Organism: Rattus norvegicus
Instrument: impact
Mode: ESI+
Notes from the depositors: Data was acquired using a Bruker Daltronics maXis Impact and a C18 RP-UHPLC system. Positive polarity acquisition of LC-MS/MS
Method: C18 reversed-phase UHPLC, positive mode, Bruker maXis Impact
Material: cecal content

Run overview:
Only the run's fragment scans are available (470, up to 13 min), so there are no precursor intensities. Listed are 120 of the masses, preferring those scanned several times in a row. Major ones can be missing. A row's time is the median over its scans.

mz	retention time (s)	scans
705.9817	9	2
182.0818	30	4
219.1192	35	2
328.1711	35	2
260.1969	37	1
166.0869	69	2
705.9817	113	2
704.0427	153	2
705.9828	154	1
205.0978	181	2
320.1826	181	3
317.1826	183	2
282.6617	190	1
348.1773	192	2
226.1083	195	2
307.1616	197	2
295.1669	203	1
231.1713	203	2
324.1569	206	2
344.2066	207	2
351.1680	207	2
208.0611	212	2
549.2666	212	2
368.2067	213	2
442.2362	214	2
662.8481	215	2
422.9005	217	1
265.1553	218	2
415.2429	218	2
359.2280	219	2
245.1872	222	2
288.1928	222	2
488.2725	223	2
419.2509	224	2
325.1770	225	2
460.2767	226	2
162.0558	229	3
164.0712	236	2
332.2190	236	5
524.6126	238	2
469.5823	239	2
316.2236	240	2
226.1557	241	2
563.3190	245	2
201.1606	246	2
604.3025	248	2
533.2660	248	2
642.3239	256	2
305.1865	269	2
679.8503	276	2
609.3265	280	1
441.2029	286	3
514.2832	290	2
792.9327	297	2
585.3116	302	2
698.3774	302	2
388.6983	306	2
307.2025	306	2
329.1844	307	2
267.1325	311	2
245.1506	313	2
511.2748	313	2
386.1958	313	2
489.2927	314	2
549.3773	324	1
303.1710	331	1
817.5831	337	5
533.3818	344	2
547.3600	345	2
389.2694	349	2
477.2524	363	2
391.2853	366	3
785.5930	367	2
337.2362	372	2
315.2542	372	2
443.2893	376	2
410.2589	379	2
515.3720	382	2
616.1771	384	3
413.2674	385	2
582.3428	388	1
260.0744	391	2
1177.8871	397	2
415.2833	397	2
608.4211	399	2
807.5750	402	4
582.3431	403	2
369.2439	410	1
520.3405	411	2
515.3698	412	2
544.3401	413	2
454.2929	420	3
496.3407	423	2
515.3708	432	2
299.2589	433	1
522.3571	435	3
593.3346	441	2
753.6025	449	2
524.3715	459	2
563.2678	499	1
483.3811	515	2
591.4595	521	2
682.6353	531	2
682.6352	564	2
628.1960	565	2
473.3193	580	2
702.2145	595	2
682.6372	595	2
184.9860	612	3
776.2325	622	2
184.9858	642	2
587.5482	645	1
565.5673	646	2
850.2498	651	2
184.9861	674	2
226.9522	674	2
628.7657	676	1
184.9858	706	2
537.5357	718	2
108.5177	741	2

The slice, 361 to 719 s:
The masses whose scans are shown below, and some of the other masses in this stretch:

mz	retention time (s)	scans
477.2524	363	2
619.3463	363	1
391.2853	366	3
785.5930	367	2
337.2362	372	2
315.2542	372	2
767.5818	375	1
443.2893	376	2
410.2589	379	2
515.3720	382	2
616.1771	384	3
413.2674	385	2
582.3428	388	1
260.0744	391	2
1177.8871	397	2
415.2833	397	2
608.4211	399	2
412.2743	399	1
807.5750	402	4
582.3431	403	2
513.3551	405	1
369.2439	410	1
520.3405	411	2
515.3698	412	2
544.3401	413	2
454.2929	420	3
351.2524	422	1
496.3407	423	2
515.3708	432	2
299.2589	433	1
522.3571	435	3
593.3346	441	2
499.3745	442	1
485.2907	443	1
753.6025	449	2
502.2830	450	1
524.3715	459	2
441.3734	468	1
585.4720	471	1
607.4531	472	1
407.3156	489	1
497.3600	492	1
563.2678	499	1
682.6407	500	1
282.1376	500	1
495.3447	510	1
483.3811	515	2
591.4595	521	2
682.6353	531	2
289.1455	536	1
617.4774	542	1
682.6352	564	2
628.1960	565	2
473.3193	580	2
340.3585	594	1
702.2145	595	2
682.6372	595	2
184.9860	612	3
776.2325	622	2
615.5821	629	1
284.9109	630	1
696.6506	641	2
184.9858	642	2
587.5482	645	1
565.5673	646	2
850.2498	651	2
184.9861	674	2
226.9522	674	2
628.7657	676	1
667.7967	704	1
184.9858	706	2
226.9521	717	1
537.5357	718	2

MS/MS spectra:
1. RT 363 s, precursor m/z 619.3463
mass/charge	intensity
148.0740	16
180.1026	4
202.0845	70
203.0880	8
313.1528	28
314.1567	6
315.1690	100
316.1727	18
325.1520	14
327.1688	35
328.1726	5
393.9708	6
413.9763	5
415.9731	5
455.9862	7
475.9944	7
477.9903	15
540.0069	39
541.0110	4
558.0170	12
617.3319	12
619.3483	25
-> Likely Stercobilinogen, CCC1C(=O)NC(Cc2[nH]c(Cc3[nH]c(CC4NC(=O)C(C)C4CC)c(C)c3CCC(=O)O)c(CCC(=O)O)c2C)C1C (C33H48N4O6, [M+Na]+).
Peak formulas, by exact mass: 619.3483 C33H48N4NaO6+ (precursor) | 202.0845 C10H13NNaO2+ | 148.0740 C7H11NNaO+
Possible structures for C33H48N4O6 [M+Na]+ (probability): Stercobilinogen, CCC1C(=O)NC(Cc2[nH]c(Cc3[nH]c(CC4NC(=O)C(C)C4CC)c(C)c3CCC(=O)O)c(CCC(=O)O)c2C)C1C, p=0.71 | other, p=0.29

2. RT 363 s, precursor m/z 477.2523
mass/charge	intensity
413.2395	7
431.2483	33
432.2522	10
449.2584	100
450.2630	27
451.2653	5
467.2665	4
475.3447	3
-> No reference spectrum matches. Formula: undetermined. Losses from the precursor: CO to 449.2584, CH2O2 to 431.2483.

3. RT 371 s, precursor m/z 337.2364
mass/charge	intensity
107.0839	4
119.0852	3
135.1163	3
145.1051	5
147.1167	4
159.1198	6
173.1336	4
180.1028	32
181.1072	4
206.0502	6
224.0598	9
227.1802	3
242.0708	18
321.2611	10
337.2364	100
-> Best ion formula, uncertain: C18H34NaO4+. A better scan would help confirm this.

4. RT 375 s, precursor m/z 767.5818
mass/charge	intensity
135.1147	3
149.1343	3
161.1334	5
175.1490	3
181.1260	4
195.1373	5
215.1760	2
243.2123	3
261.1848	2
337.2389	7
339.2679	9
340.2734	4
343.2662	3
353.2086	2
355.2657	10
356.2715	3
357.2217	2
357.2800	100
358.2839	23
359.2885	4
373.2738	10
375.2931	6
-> C48H79O7+; most likely C48H78O7 as [M+H]+. No structure assigned. Class: Steroids and steroid derivatives.
Peak formulas, by exact mass: 373.2738 C24H37O3+ | 357.2800 C24H37O2+ | 355.2657 C24H35O2+ | 339.2679 C24H35O+ | 337.2389 C20H33O4+ | 195.1373 C12H19O2+ | 161.1334 C12H17+
Possible structures for C48H78O7 [M+H]+ (probability): CC(CCC(=O)OC1CCC2(C)C(C1)CC(O)C1C2CCC2(C)C(C(C)CCC(=O)O)CCC12)C1CCC2C3C(O)CC4CC(O)CCC4(C)C3CCC12C, p=0.12 | CC(CCC(=O)OC1CCC2(C)C(CCC3C2CC(O)C2(C)C(C(C)CCC(=O)O)CCC32)C1)C1CCC2C3CCC4CC(O)CCC4(C)C3CC(O)C12C, p=0.08 | CC(CCC(=O)O)C1CCC2C3C(O)CC4CC(OC(=O)CCC(C)C5CCC6C7CCC8CC(O)CCC8(C)C7CC(O)C56C)CCC4(C)C3CCC12C, p=0.03 | CC(CCC(=O)OC1CCC2(C)C(C1)CC(O)C1C2CCC2(C)C(C(C)CCC(=O)O)CCC12)C1CCC2C3CC(O)C4CC(O)CCC4(C)C3CCC12C, p=0.03 | CC(CCC(=O)OC1CC2CC(O)CCC2(C)C2CCC3(C)C(C(C)CCC(=O)O)CCC3C12)C1CCC2C3C(O)CC4CC(O)CCC4(C)C3CCC12C, p=0.03 | other, p=0.71

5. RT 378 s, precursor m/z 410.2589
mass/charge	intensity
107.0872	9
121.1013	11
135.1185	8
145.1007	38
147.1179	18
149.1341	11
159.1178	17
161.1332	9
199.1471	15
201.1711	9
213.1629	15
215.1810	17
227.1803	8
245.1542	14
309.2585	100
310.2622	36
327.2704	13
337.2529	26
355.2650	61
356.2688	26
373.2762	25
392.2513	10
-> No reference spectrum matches. Formula: undetermined. Small ions: 161.1332 C12H17+, 159.1178 C12H15+, 147.1179 C11H15+, 145.1007 C11H13+, 121.1013 C9H13+.

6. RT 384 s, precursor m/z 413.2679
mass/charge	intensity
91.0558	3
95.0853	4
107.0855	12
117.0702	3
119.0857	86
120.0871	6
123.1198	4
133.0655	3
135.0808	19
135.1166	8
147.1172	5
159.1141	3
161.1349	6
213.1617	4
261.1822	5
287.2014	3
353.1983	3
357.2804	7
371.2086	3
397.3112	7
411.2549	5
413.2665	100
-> C24H38NaO4+; most likely C24H38O4 as [M+Na]+. No structure assigned.
Peak formulas, by exact mass: 413.2665 C24H38NaO4+ (precursor) | 261.1822 C15H26NaO2+ | 147.1172 C11H15+ | 135.1166 C10H15+ | 135.0808 C9H11O+ | 119.0857 C9H11+ | 107.0855 C8H11+ | 95.0853 C7H11+
Possible structures for C24H38O4 [M+Na]+ (probability): CC(CCC(=O)O)C1CCC2C3CC(=O)C4CC(O)CCC4(C)C3CCC12C, p=0.25 | 7alpha-hydroxy-3-oxo-5beta-cholan-24-oate, CC(CCC(=O)O)C1CCC2C3C(O)CC4CC(=O)CCC4(C)C3CCC12C, p=0.14 | 12alpha-hydroxy-3-oxo-5beta-cholan-24-oate, CC(CCC(=O)O)C1CCC2C3CCC4CC(=O)CCC4(C)C3CC(O)C12C, p=0.14 | other, p=0.47

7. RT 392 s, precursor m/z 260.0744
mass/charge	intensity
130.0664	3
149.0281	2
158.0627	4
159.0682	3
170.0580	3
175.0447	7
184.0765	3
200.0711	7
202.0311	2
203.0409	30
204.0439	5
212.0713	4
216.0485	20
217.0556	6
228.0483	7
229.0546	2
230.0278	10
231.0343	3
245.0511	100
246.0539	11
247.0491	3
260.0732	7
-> C14H14NO2S+; most likely C14H13NO2S as [M+H]+. No structure assigned.
Peak formulas, by exact mass: 260.0732 C14H14NO2S+ (precursor) | 245.0511 C13H11NO2S+• | 230.0278 C12H8NO2S+ (loss of C2H6) | 228.0483 C13H10NOS+ (loss of CH4O) | 216.0485 C12H10NOS+ (loss of C2H4O) | 203.0409 C11H9NOS+• | 200.0711 C12H10NO2+ (loss of C2H4S)

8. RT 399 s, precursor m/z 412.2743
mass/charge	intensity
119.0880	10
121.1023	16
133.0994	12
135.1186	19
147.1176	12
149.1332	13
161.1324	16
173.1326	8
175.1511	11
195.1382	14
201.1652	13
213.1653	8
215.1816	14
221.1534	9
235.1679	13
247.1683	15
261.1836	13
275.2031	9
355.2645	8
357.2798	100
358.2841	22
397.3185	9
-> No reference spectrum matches. Formula: undetermined. Small ions: 173.1326 C13H17+, 161.1324 C12H17+, 149.1332 C11H17+, 147.1176 C11H15+, 121.1023 C9H13+.

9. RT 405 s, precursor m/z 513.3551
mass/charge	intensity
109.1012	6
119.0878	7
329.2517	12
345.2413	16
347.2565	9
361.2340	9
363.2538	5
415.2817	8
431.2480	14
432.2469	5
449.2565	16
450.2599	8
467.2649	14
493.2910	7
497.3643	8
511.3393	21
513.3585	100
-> Best ion formula, uncertain: C30H50NaO5+. This ion alone may not settle the call.

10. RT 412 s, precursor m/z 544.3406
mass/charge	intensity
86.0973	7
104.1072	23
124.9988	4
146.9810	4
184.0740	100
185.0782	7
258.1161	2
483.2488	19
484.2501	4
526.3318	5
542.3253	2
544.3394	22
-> Likely the lipid LPC 20:4 (C28H50NO7P, [M+H]+).
Peak formulas, by exact mass: 544.3394 C28H51NO7P+ (precursor) | 526.3318 C28H49NO6P+ (loss of H2O) | 184.0740 C5H15NO4P+ | 104.1072 C5H14NO+ | 86.0973 C5H12N+

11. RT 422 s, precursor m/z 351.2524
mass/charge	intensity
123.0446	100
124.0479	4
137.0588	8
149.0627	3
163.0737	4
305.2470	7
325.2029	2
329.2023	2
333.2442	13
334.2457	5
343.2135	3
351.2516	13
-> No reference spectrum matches. Tentative formulas, best first: C21H35O4+ 0.94. If right, neutral C21H34O4, [M+H]+. Under C21H35O4+: fragments: 333.2442 C21H33O3+, 305.2470 C20H33O2+, 123.0446 C7H7O2+.

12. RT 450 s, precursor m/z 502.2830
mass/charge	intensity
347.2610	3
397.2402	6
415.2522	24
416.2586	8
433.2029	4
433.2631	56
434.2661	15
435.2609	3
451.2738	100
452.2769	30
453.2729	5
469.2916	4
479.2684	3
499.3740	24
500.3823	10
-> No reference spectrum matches. Tentative formulas, best first: C28H40NO7+ 0.15.

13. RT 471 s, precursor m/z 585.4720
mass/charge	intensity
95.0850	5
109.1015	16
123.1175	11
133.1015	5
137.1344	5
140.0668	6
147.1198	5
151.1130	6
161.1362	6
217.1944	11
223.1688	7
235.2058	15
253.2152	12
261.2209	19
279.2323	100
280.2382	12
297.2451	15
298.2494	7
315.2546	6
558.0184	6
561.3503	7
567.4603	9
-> Best ion formula, uncertain: C34H65O7+.
Peak formulas, by exact mass: 567.4603 C34H63O6+ (loss of H2O) | 315.2546 C18H35O4+ | 279.2323 C18H31O2+ | 261.2209 C18H29O+ | 253.2152 C16H29O2+ | 235.2058 C16H27O+ | 223.1688 C14H23O2+ | 217.1944 C16H25+ | 151.1130 C10H15O+ | 133.1015 C10H13+ | 123.1175 C9H15+ | 109.1015 C8H13+ | 95.0850 C7H11+

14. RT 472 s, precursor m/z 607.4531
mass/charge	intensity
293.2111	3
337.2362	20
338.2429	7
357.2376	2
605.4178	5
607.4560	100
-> Best ion formula, uncertain: C34H64NaO7+.

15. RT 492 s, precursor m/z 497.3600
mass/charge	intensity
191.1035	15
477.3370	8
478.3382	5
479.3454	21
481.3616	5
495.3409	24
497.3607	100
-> Best ion formula, uncertain: C30H50NaO4+.

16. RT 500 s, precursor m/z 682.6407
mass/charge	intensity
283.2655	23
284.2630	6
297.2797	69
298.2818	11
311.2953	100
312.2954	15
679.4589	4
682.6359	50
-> Best ion formula, uncertain: C42H84NO5+.
Peak formulas, by exact mass: 682.6359 C42H84NO5+ (precursor) | 311.2953 C20H39O2+ | 297.2797 C19H37O2+ | 283.2655 C18H35O2+

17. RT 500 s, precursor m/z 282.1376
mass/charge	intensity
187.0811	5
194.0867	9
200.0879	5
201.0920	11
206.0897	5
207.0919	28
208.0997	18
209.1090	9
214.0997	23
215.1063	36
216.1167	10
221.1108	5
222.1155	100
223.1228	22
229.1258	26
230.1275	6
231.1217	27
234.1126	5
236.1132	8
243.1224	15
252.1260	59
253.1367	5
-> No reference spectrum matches. Formula: undetermined. Losses from the precursor: CH2O to 252.1260, C2H4O2 to 222.1155.

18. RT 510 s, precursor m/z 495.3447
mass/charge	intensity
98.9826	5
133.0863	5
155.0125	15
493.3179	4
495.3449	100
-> Best ion formula, uncertain: C25H52O7P+.

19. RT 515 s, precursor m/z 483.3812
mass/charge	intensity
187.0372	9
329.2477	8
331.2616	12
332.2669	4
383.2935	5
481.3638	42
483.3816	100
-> C30H52NaO3+; most likely C30H52O3 as [M+Na]+. No structure assigned.

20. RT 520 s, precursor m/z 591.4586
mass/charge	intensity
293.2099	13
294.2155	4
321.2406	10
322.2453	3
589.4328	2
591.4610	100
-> Best ion formula, uncertain: C34H64NaO6+. A better scan would help confirm this.
Peak formulas, by exact mass: 591.4610 C34H64NaO6+ (precursor) | 321.2406 C18H34NaO3+
Possible structures for C34H64O6 [M+Na]+ (probability): 4,7-di(nonanoyloxy)heptyl nonanoate, CCCCCCCCC(=O)OCCCC(CCCOC(=O)CCCCCCCC)OC(=O)CCCCCCCC, p=0.15 | other, p=0.85

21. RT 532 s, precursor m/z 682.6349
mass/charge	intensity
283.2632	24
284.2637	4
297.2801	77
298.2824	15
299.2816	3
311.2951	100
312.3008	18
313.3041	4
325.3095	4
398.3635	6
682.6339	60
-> Best ion formula, uncertain: C42H84NO5+.
Peak formulas, by exact mass: 682.6339 C42H84NO5+ (precursor) | 398.3635 C24H48NO3+ | 311.2951 C20H39O2+ | 297.2801 C19H37O2+ | 283.2632 C18H35O2+

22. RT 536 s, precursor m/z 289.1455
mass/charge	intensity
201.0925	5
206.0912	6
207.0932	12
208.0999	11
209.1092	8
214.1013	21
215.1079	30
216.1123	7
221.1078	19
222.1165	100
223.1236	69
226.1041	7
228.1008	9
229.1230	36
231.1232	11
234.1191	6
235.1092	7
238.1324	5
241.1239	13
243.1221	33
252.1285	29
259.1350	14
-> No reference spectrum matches. Formula: undetermined. Losses from the precursor: CH2O to 259.1350, C2H4O2 to 229.1230.

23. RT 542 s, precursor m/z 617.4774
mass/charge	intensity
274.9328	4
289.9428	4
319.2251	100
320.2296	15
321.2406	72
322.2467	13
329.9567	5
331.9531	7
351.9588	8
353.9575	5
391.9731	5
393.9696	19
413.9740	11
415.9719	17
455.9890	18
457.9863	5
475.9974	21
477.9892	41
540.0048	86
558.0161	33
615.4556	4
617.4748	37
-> Best ion formula, uncertain: C36H66NaO6+. A better scan would help confirm this. Some main peaks are unassigned, so the spectrum may be mixed.

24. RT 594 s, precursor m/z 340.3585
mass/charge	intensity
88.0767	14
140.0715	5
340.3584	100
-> C22H46NO+; most likely C22H45NO as [M+H]+. No structure assigned. A better scan would help confirm this.
Peak formulas, by exact mass: 340.3584 C22H46NO+ (precursor) | 88.0767 C4H10NO+
Possible structures for C22H45NO [M+H]+ (probability): N-octadecylbutanamide, CCCCCCCCCCCCCCCCCCNC(=O)CCC, p=0.10 | 4-octadecylmorpholine, CCCCCCCCCCCCCCCCCCN1CCOCC1, p=0.05 | 2-methyl-N-octadecylpropanamide, CCCCCCCCCCCCCCCCCCNC(=O)C(C)C, p=0.03 | other, p=0.82

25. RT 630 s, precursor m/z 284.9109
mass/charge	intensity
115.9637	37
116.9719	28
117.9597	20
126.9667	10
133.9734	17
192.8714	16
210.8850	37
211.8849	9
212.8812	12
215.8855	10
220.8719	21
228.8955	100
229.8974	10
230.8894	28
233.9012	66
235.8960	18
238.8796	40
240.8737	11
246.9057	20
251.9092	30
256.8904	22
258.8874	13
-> Reads as inorganic or metal-containing ion.

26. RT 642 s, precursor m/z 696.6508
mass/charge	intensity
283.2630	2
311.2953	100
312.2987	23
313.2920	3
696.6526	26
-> Best ion formula, uncertain: C43H86NO5+.
Peak formulas, by exact mass: 696.6526 C43H86NO5+ (precursor) | 311.2953 C20H39O2+
Possible structures for C43H86NO5 [M]+ (probability): 2-hydroxyethyl-methyl-bis(2-octadecanoyloxyethyl)azanium, CCCCCCCCCCCCCCCCCC(=O)OCC[N+](C)(CCO)CCOC(=O)CCCCCCCCCCCCCCCCC, p=0.30 | other, p=0.70

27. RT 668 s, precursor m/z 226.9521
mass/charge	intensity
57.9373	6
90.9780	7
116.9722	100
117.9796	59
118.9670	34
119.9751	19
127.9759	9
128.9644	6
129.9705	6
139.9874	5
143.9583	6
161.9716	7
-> Reads as salt cluster ion.

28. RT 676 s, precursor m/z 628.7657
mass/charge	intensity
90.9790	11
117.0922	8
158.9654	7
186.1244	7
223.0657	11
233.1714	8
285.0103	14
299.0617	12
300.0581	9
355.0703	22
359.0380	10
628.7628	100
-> Reads as inorganic or metal-containing ion. A better scan would help confirm this.

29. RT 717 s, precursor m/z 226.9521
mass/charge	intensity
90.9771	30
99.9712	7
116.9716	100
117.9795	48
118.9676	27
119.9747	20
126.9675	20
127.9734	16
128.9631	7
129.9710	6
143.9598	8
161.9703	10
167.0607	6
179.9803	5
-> Reads as salt cluster ion.

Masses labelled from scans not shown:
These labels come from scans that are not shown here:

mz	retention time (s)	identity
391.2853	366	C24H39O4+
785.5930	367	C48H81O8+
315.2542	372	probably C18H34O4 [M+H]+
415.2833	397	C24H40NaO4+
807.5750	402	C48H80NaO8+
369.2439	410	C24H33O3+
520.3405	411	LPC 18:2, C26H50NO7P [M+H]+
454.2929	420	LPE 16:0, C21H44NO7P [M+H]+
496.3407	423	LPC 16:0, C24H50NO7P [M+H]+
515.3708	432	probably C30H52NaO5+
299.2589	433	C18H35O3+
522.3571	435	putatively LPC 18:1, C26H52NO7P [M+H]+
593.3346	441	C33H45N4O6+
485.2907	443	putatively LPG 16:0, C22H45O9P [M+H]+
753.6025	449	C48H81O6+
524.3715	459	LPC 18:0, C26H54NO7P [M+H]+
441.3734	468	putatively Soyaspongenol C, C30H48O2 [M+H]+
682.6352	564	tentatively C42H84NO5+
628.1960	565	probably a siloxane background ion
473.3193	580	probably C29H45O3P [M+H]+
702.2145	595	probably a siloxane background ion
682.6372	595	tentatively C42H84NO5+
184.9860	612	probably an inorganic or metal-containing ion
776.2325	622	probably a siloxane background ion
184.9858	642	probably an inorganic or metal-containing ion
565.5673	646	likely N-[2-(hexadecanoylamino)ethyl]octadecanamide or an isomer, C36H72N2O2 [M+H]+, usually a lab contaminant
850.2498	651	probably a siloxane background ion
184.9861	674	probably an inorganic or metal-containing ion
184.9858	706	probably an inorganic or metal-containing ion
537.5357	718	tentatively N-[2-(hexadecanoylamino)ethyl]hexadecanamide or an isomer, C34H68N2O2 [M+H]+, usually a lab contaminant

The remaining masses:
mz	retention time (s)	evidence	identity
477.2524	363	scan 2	unknown
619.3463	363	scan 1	likely Stercobilinogen, C33H48N4O6 [M+Na]+
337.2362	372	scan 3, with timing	probably [M+Na]+ of the molecule that gives 315.2542 (C18H34O4)
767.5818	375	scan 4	probably C48H78O7 [M+H]+
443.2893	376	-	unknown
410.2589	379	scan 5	unknown
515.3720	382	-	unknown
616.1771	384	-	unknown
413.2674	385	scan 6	probably C24H38O4 [M+Na]+
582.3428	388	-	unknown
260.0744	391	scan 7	probably C14H13NO2S [M+H]+
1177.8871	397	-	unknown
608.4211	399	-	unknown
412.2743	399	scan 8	unknown
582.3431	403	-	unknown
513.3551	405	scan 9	tentatively C30H50NaO5+
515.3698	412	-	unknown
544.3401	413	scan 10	likely LPC 20:4, C28H50NO7P [M+H]+
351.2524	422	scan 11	unknown
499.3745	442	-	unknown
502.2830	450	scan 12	unknown
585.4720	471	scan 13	tentatively C34H65O7+
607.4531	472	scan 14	tentatively C34H64NaO7+
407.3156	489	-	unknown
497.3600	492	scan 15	tentatively C30H50NaO4+
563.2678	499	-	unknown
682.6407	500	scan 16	tentatively C42H84NO5+
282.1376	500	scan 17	unknown
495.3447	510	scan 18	tentatively C25H52O7P+
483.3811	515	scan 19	probably C30H52O3 [M+Na]+
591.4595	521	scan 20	tentatively C34H64NaO6+
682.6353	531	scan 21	tentatively C42H84NO5+
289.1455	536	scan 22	unknown
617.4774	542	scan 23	tentatively C36H66NaO6+ (the spectrum may be mixed)
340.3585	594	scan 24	probably C22H45NO [M+H]+
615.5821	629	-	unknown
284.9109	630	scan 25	probably an inorganic or metal-containing ion
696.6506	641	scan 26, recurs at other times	tentatively C43H86NO5+ (perhaps background, or a peak's tail)
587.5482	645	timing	probably [M+Na]+ of the molecule that gives 565.5673 (likely N-[2-(hexadecanoylamino)ethyl]octadecanamide or an isomer), usually a lab contaminant
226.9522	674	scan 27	probably a salt cluster ion
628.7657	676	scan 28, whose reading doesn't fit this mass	unknown
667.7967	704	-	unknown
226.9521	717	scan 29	probably a salt cluster ion

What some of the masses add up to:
- At 372 s, 2 masses probably come from one molecule, C18H34O4: 315.2542 [M+H]+ and 337.2362 [M+Na]+.
- At 646 s, 2 masses probably come from one molecule, likely N-[2-(hexadecanoylamino)ethyl]octadecanamide or an isomer (C36H72N2O2), usually a lab contaminant: 565.5673 [M+H]+ and 587.5482 [M+Na]+.